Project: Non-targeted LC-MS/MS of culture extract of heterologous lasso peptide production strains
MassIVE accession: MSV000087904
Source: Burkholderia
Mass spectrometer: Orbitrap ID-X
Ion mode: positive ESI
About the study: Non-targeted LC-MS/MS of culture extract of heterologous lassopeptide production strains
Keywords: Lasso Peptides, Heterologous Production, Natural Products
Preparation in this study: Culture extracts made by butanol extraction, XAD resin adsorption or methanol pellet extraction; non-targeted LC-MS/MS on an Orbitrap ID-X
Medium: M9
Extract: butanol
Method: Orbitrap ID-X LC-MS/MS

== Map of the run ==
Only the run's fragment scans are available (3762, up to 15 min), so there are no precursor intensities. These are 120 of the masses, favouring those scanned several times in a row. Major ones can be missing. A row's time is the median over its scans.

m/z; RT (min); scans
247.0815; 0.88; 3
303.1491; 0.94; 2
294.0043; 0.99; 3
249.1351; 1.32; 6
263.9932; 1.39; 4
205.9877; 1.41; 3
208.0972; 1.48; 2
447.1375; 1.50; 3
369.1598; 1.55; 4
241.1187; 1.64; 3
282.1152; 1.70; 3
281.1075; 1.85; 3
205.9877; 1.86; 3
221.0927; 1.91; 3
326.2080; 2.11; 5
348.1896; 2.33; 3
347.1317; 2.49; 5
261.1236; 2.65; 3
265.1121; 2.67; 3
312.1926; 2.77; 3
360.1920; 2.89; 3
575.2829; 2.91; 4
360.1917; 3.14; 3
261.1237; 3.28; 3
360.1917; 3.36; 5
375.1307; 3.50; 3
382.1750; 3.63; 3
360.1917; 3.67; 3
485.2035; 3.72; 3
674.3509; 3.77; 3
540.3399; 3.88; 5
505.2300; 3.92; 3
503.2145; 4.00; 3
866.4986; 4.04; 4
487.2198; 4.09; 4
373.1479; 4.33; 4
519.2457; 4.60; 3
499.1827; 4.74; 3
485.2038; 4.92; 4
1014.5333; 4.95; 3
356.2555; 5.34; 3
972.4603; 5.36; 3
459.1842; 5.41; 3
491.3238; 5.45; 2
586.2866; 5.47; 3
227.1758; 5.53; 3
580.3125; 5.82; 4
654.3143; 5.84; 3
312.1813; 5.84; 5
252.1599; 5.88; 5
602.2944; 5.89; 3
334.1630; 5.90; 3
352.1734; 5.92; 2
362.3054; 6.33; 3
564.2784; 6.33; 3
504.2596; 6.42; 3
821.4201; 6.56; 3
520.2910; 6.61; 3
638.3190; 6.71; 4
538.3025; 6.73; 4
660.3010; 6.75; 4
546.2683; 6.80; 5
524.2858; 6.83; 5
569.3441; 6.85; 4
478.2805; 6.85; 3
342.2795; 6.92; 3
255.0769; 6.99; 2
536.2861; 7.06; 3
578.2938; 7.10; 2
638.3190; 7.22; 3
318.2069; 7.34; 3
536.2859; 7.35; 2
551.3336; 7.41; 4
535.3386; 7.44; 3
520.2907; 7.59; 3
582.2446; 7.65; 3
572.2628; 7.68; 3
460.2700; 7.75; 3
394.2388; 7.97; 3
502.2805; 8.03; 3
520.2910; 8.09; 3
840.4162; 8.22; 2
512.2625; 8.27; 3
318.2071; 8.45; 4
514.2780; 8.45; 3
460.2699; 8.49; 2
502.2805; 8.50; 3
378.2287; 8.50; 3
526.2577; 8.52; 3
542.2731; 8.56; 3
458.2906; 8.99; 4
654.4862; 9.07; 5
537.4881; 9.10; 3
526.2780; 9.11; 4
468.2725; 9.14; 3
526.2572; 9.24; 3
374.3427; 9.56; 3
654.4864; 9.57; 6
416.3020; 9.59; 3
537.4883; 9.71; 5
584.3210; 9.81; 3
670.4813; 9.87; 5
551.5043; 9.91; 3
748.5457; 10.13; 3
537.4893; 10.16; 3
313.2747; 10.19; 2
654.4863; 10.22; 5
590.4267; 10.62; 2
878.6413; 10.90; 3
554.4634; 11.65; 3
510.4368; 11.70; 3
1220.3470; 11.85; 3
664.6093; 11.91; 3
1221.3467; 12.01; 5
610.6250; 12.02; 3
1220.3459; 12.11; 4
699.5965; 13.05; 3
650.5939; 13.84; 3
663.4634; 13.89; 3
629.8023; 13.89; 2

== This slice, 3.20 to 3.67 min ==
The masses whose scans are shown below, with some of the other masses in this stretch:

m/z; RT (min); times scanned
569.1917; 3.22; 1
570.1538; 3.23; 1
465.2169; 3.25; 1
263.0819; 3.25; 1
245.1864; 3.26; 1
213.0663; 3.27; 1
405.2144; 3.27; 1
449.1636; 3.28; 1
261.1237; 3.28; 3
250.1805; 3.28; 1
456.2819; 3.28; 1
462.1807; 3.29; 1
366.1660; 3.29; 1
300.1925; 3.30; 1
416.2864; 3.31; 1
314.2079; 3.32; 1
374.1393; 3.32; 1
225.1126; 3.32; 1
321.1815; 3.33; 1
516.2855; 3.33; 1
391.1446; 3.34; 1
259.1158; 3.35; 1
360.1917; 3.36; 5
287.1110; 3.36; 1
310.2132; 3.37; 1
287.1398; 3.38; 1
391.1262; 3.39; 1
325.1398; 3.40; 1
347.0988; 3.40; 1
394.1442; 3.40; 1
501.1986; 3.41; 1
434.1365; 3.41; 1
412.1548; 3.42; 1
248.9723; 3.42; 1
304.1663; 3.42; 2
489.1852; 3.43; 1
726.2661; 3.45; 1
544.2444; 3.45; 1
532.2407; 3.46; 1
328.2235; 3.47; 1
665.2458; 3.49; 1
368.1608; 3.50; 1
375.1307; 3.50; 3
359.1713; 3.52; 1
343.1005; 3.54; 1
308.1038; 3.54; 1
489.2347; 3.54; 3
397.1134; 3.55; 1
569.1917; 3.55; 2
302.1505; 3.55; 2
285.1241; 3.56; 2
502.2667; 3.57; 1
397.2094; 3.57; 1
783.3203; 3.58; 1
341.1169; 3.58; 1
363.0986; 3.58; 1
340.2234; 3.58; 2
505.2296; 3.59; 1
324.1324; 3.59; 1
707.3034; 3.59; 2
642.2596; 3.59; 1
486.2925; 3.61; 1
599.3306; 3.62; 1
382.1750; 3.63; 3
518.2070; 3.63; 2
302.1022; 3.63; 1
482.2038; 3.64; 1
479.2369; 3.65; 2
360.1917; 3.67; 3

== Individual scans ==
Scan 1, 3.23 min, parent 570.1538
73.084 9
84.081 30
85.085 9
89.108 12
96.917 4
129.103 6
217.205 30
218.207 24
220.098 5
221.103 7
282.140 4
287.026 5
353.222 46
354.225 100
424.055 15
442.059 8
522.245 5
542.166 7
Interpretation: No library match. No confident formula. Fragments with one fitting formula: 129.103 C6H13N2O+, 89.108 C4H13N2+, 84.081 C5H10N+.

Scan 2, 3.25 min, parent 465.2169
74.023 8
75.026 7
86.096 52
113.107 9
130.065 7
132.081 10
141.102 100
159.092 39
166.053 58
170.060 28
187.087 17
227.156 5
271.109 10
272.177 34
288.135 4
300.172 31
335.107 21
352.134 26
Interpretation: Likely formula C22H32N4O5S ([M+H]+, ion C22H33N4O5S+). Estimated probability 0.99. Class: Polypeptides.
Fragment ions: m/z 335.107 C16H19N2O4S+; m/z 300.172 C19H24O3+•; m/z 271.109 C15H15N2O3+; m/z 187.087 C11H11N2O+; m/z 166.053 C5H12NO3S+; m/z 159.092 C10H11N2+; m/z 141.102 C7H13N2O+; m/z 132.081 C9H10N+; m/z 130.065 C9H8N+; m/z 113.107 C6H13N2+; m/z 86.096 C5H12N+; m/z 75.026 C3H7S+; m/z 74.023 C2H4NO2+
Chance of each structure for C22H32N4O5S [M+H]+: 18% CCC(C)C(N)C(=O)NC(Cc1c[nH]c2ccccc12)C(=O)NC(CCS(C)=O)C(=O)O (in silico); 82% something else

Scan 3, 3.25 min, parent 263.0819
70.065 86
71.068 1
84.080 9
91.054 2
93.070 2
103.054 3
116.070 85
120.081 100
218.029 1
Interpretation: The ion is best explained as C16H11N2O2+.

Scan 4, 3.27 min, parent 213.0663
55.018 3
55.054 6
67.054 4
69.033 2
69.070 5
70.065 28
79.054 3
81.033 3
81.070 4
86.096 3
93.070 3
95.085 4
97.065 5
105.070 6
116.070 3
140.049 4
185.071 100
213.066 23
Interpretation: Likely formula C12H8N2O2 ([M+H]+, ion C12H9N2O2+). Estimated probability 0.95.
Fragment ions: m/z 213.066 precursor; m/z 185.071 C11H9N2O+

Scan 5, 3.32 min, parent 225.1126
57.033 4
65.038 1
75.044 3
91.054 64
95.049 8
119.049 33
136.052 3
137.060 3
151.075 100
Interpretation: Composition C12H17O4+; not identified further. Estimated probability 1.00. Class: Phenols.
Fragment ions: m/z 151.075 C9H11O2+; m/z 119.049 C8H7O+; m/z 95.049 C6H7O+; m/z 91.054 C7H7+

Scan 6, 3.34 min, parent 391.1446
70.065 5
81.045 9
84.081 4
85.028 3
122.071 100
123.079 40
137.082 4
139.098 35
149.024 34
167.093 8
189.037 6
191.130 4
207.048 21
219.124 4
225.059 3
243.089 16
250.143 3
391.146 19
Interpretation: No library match. Candidate ion formulas, none certain: C18H23N4O4S+, score 0.31. Fragments with one fitting formula: 167.093 C7H11N4O+, 139.098 C6H11N4+, 122.071 C6H8N3+, 81.045 C4H5N2+, 70.065 C4H8N+.

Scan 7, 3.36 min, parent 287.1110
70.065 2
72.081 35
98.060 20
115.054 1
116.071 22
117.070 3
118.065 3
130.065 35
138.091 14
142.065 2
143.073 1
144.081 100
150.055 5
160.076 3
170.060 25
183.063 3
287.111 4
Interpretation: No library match. No confident formula. Fragments with one fitting formula: 138.091 C8H12NO+, 130.065 C9H8N+, 116.071 C5H10NO2+, 98.060 C5H8NO+, 72.081 C4H10N+.

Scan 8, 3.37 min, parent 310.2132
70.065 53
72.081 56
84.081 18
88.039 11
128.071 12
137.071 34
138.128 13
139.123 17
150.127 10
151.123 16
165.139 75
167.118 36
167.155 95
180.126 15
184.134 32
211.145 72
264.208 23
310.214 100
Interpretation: Composition C16H28N3O3+; not identified further. Estimated probability 0.94.
Fragment ions: m/z 310.214 precursor; m/z 264.208 C15H26N3O+; m/z 211.145 C11H19N2O2+; m/z 184.134 C10H18NO2+; m/z 180.126 C10H16N2O+•; m/z 167.155 C10H19N2+; m/z 167.118 C9H15N2O+; m/z 165.139 C10H17N2+; m/z 151.123 C9H15N2+; m/z 150.127 C10H16N+; m/z 139.123 C8H15N2+; m/z 138.128 C9H16N+; m/z 137.071 C7H9N2O+; m/z 128.071 C6H10NO2+; m/z 88.039 C3H6NO2+; m/z 84.081 C5H10N+; m/z 72.081 C4H10N+; m/z 70.065 C4H8N+

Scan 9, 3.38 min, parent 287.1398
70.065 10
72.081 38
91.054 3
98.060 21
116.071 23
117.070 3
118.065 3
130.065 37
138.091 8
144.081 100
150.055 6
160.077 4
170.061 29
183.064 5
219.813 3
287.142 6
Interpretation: Composition C16H19N2O3+; not identified further. Estimated probability 0.99. Class: Carboxylic acids and derivatives.
Fragment ions: m/z 287.142 precursor; m/z 170.061 C11H8NO+; m/z 160.077 C10H10NO+; m/z 150.055 C8H8NO2+; m/z 144.081 C10H10N+; m/z 138.091 C8H12NO+; m/z 130.065 C9H8N+; m/z 116.071 C5H10NO2+; m/z 98.060 C5H8NO+; m/z 72.081 C4H10N+; m/z 70.065 C4H8N+

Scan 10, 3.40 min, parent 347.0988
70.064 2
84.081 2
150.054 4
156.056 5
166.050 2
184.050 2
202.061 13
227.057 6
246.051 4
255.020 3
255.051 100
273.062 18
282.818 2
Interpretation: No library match. Candidate ion formulas, none certain: C15H15N4O6+, score 0.39. Fragments with one fitting formula: 156.056 C9H6N3+.

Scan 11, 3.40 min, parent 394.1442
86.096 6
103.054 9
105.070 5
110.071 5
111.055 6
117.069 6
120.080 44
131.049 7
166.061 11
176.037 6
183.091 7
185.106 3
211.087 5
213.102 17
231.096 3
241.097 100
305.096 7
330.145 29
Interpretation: Ion formula probably C18H24N3O5S+. Estimated probability 0.56.
Fragment ions: m/z 330.145 C17H20N3O4+; m/z 305.096 C15H17N2O3S+; m/z 241.097 C14H13N2O2+; m/z 213.102 C13H13N2O+; m/z 211.087 C13H11N2O+; m/z 183.091 C12H11N2+; m/z 176.037 C6H10NO3S+; m/z 166.061 C7H8N3O2+; m/z 131.049 C9H7O+; m/z 120.080 C8H10N+; m/z 117.069 C9H9+; m/z 111.055 C5H7N2O+; m/z 110.071 C5H8N3+; m/z 105.070 C8H9+; m/z 103.054 C8H7+; m/z 86.096 C5H12N+

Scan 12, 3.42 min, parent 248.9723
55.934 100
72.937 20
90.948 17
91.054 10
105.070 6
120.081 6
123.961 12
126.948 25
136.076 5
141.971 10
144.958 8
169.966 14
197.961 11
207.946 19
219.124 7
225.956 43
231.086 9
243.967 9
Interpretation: Likely inorganic or metal-containing ion. Estimated probability 0.65.

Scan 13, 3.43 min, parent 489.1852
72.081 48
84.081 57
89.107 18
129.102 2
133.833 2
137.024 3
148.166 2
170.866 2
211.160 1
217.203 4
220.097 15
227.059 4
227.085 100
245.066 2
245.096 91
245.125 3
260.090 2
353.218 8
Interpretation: Possibly a dimer of the ion at 245.096. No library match. Candidate ion formulas, none certain: C20H25N8O7+, score 0.14. Fragments with one fitting formula: 89.107 C4H13N2+, 84.081 C5H10N+, 72.081 C4H10N+.

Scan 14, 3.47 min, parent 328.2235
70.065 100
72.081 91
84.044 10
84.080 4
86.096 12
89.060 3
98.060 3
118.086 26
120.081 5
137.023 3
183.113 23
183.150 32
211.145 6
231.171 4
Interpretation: Likely formula C16H29N3O4 ([M+H]+, ion C16H30N3O4+). Estimated probability 0.97. Class: Carboxylic acids and derivatives.
Fragment ions: m/z 211.145 C11H19N2O2+; m/z 183.150 C10H19N2O+; m/z 183.113 C9H15N2O2+; m/z 120.081 C8H10N+; m/z 118.086 C5H12NO2+; m/z 86.096 C5H12N+; m/z 84.044 C4H6NO+; m/z 72.081 C4H10N+; m/z 70.065 C4H8N+

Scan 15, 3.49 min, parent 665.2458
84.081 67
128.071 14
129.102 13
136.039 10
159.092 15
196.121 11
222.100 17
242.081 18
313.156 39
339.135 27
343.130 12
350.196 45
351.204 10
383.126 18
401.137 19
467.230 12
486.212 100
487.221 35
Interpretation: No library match. No confident formula. Fragments with one fitting formula: 159.092 C10H11N2+, 129.102 C6H13N2O+, 128.071 C6H10NO2+, 84.081 C5H10N+.

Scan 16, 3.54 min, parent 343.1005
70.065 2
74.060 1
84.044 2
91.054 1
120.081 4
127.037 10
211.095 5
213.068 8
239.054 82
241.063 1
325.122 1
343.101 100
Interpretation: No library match. No confident formula.

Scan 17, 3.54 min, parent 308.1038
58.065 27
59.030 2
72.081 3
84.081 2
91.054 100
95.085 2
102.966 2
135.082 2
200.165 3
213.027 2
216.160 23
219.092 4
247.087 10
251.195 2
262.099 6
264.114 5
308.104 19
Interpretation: Ion formula probably C17H14N3O3+. Estimated probability 0.69.
Fragment ions: m/z 308.104 precursor; m/z 247.087 C16H11N2O+; m/z 91.054 C7H7+

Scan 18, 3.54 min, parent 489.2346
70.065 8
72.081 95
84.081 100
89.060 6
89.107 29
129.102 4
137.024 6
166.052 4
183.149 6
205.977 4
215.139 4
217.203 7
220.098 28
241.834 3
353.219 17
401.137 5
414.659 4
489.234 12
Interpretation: Likely Cepaciachelin, NCCCCNC(=O)C(CCCCNC(=O)c1cccc(O)c1O)NC(=O)c1cccc(O)c1O (C24H32N4O7, [M+H]+). Estimated probability 0.72. Class: Benzene and substituted derivatives.
Fragment ions: m/z 489.234 precursor; m/z 220.098 C12H14NO3+; m/z 217.203 C10H25N4O+; m/z 183.149 C10H19N2O+; m/z 137.024 C7H5O3+ from *C(=O)c1cccc(O)c1O; m/z 129.102 C6H13N2O+; m/z 89.107 C4H13N2+ from *NCCCCN; m/z 84.081 C5H10N+; m/z 72.081 C4H10N+ from *CCCCN; m/z 70.065 C4H8N+
Chance of each structure for C24H32N4O7 [M+H]+: 72% Cepaciachelin, NCCCCNC(=O)C(CCCCNC(=O)c1cccc(O)c1O)NC(=O)c1cccc(O)c1O; 28% something else

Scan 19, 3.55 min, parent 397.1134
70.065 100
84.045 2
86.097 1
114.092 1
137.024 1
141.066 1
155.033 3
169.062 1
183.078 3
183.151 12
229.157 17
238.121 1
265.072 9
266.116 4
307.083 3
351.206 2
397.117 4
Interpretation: Likely formula C17H18N4O6 ([M+Na]+, ion C17H18N4NaO6+). Estimated probability 0.80. Class: Pteridines and derivatives. Another ion of the same compound would help confirm this.
Fragment ions: m/z 265.072 C14H9N4O2+; m/z 70.065 C4H8N+

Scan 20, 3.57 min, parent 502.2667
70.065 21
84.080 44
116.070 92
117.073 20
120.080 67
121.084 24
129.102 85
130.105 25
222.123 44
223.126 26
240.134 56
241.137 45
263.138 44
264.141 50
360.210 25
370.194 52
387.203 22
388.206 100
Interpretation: Likely formula C25H35N5O6 ([M+H]+, ion C25H36N5O6+). Estimated probability 0.88.
Fragment ions: m/z 387.203 C20H27N4O4+; m/z 263.138 C14H19N2O3+; m/z 240.134 C11H18N3O3+; m/z 222.123 C11H16N3O2+; m/z 129.102 C6H13N2O+; m/z 120.080 C8H10N+; m/z 116.070 C5H10NO2+; m/z 84.080 C5H10N+; m/z 70.065 C4H8N+
Chance of each structure for C25H35N5O6 [M+H]+: 20% NCCCCC(NC(=O)C1CCC(=O)N1)C(=O)NC(Cc1ccccc1)C(=O)N1CCCC1C(=O)O (in silico); 80% something else

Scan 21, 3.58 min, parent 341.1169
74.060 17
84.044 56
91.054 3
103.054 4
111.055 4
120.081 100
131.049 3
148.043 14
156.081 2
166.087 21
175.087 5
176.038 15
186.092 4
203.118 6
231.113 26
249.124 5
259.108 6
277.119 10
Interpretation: Likely formula C15H20N2O5S ([M+H]+, ion C15H21N2O5S+). Estimated probability 0.99. Class: Carboxylic acids and derivatives.
Fragment ions: m/z 277.119 C14H17N2O4+; m/z 259.108 C14H15N2O3+; m/z 249.124 C13H17N2O3+; m/z 231.113 C13H15N2O2+; m/z 203.118 C12H15N2O+; m/z 176.038 C6H10NO3S+; m/z 175.087 C10H11N2O+; m/z 166.087 C9H12NO2+; m/z 148.043 C5H10NO2S+; m/z 120.081 C8H10N+; m/z 84.044 C4H6NO+; m/z 74.060 C3H8NO+
Chance of each structure for C15H20N2O5S [M+H]+: 21% CS(=O)CCC(NC=O)C(=O)NC(Cc1ccccc1)C(=O)O (in silico); 79% something else

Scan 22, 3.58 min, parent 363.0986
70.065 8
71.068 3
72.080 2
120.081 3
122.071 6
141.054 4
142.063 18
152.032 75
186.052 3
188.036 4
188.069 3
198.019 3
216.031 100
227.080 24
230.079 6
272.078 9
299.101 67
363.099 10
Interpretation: Appears at about the same time as scan 21, and the two masses fit one molecule, C15H20N2O5S, as [M+H]+ there and [M+Na]+ here. The ion is then C15H20N2NaO5S+.
Fragment ions: m/z 363.099 precursor; m/z 230.079 C11H13NNaO3+; m/z 227.080 C11H12N2NaO2+; m/z 216.031 C6H11NNaO4S+; m/z 188.036 C5H11NNaO3S+; m/z 152.032 C5H7NNaO3+; m/z 142.063 C8H9NNa+; m/z 70.065 C4H8N+

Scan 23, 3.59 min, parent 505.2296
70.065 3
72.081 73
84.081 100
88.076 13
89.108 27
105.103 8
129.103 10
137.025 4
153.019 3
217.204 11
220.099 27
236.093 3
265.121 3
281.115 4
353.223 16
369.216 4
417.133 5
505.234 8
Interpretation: Likely formula C24H32N4O8 ([M+H]+, ion C24H33N4O8+). A better scan would help confirm this. Estimated probability 0.88.
Fragment ions: m/z 505.234 precursor; m/z 353.223 C22H29N2O2+; m/z 220.099 C15H12N2+•; m/z 129.103 C6H13N2O+; m/z 105.103 C4H13N2O+; m/z 89.108 C4H13N2+; m/z 88.076 C4H10NO+; m/z 84.081 C5H10N+; m/z 72.081 C4H10N+

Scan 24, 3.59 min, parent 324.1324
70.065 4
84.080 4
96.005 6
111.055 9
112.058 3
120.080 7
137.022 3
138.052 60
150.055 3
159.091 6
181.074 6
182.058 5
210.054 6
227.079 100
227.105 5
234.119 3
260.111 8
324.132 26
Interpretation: [M+Na]+ of C16H19N3O3; a weak lead is prolyltryptophan, O=C(O)C(Cc1c[nH]c2ccccc12)NC(=O)C1CCCN1 or something close to it. Estimated probability 0.55. Class: Carboxylic acids and derivatives.
Fragment ions: m/z 324.132 precursor; m/z 227.079 C11H12N2NaO2+; m/z 182.058 C10H9NNaO+; m/z 181.074 C10H10N2Na+; m/z 159.091 C10H11N2+; m/z 138.052 C5H9NNaO2+; m/z 120.080 C8H10N+; m/z 111.055 C5H7N2O+; m/z 96.005 C2H3NNaO2+

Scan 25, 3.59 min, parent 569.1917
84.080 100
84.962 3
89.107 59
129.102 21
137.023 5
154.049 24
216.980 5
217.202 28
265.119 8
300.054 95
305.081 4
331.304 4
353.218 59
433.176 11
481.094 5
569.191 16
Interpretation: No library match. No confident formula. Fragments with one fitting formula: 89.107 C4H13N2+, 84.080 C5H10N+.

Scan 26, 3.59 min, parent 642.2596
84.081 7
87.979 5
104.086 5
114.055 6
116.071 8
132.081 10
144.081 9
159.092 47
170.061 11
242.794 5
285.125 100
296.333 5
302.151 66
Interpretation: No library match. No confident formula. Fragments with one fitting formula: 159.092 C10H11N2+, 132.081 C9H10N+, 116.071 C5H10NO2+, 114.055 C5H8NO2+, 84.081 C5H10N+.

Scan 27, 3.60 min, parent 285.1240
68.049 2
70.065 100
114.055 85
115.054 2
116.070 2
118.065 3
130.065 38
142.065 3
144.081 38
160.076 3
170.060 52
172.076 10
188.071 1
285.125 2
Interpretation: Composition C16H17N2O3+; not identified further. Estimated probability 0.99. Class: Carboxylic acids and derivatives.
Fragment ions: m/z 285.125 precursor; m/z 172.076 C11H10NO+; m/z 170.060 C11H8NO+; m/z 144.081 C10H10N+; m/z 130.065 C9H8N+; m/z 114.055 C5H8NO2+; m/z 70.065 C4H8N+

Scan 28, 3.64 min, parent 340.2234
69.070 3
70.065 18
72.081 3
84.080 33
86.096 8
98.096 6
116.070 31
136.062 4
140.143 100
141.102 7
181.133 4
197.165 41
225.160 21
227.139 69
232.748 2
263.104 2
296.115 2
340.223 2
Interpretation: Likely formula C17H29N3O4 ([M+H]+, ion C17H30N3O4+). Estimated probability 0.86. Class: Carboxylic acids and derivatives.
Fragment ions: m/z 340.223 precursor; m/z 227.139 C11H19N2O3+; m/z 225.160 C12H21N2O2+; m/z 197.165 C11H21N2O+; m/z 141.102 C7H13N2O+; m/z 140.143 C9H18N+; m/z 116.070 C5H10NO2+; m/z 98.096 C6H12N+; m/z 86.096 C5H12N+; m/z 84.080 C5H10N+; m/z 70.065 C4H8N+

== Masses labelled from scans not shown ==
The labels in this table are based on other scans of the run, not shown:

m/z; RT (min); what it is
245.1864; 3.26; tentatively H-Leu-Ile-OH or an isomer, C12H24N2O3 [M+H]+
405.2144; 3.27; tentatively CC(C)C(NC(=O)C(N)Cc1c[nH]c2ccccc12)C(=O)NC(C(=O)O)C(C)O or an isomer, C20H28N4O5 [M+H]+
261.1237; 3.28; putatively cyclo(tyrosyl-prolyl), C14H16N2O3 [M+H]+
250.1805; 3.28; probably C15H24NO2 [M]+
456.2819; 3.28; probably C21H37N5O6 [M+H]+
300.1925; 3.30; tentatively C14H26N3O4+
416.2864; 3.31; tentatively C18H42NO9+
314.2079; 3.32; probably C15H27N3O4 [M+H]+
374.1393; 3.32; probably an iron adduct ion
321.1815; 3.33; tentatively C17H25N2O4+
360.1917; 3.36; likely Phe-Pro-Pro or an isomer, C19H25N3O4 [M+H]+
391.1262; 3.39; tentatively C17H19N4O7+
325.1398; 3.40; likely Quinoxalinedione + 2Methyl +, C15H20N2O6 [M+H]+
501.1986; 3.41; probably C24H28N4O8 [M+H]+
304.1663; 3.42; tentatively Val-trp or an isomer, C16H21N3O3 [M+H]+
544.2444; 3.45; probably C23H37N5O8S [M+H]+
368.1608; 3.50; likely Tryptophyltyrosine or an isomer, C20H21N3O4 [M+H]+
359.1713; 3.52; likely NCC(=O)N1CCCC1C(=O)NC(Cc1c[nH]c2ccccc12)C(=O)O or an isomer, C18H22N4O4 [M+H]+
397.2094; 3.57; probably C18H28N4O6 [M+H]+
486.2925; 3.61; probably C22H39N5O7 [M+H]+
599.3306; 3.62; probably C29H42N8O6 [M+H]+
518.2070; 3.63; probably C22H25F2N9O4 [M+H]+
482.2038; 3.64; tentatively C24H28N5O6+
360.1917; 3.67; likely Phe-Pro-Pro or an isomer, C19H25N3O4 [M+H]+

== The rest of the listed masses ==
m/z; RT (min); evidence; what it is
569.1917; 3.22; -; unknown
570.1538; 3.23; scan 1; unknown
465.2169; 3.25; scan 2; probably C22H32N4O5S [M+H]+
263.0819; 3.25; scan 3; C16H11N2O2+
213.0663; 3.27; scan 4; probably C12H8N2O2 [M+H]+
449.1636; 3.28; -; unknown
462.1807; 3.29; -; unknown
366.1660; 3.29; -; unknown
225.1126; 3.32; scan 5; C12H17O4+
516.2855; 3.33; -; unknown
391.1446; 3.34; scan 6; unknown
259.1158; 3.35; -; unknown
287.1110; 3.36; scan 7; unknown
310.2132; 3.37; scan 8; C16H28N3O3+
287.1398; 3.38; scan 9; C16H19N2O3+
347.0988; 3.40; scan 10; unknown
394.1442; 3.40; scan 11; tentatively C18H24N3O5S+
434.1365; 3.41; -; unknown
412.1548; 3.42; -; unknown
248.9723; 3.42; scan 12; probably an inorganic or metal-containing ion
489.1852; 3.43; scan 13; unknown
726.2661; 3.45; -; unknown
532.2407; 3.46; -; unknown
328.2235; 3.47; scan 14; probably C16H29N3O4 [M+H]+
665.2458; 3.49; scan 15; unknown
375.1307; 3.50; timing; probably [M+H]+ of the molecule that gives 397.1134 (C17H18N4O6)
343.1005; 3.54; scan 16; unknown
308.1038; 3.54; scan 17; tentatively C17H14N3O3+
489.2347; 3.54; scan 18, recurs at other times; likely Cepaciachelin, C24H32N4O7 [M+H]+ (perhaps background, or a peak's tail)
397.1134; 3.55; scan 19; probably C17H18N4O6 [M+Na]+
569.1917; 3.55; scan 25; unknown
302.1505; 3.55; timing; probably [M+H]+ of the molecule that gives 324.1324 (tentatively prolyltryptophan or an isomer)
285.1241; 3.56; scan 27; C16H17N2O3+
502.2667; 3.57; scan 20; probably C25H35N5O6 [M+H]+
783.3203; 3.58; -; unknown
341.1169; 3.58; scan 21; probably C15H20N2O5S [M+H]+
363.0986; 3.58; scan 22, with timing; probably [M+Na]+ of the molecule that gives 341.1169 (C15H20N2O5S)
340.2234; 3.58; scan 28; probably C17H29N3O4 [M+H]+
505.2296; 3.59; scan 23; probably C24H32N4O8 [M+H]+
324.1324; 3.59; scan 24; tentatively prolyltryptophan or an isomer, C16H19N3O3 [M+Na]+
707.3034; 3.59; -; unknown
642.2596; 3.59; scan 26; unknown
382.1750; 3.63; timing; probably [M+Na]+ of the molecule that gives 360.1917 (likely Phe-Pro-Pro or an isomer)
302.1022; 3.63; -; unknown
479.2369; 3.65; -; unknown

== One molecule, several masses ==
- At 3.55 min, 2 masses probably come from one molecule, C17H18N4O6: 397.1134 [M+Na]+ and 375.1307 [M+H]+.
- At 3.58 min, 2 masses probably come from one molecule, C15H20N2O5S: 341.1169 [M+H]+ and 363.0986 [M+Na]+.
- At 3.59 min, 2 masses probably come from one molecule, tentatively prolyltryptophan or an isomer (C16H19N3O3): 324.1324 [M+Na]+ and 302.1505 [M+H]+.
- At 3.67 min, 2 masses probably come from one molecule, likely Phe-Pro-Pro or an isomer (C19H25N3O4): 360.1917 [M+H]+ and 382.1750 [M+Na]+.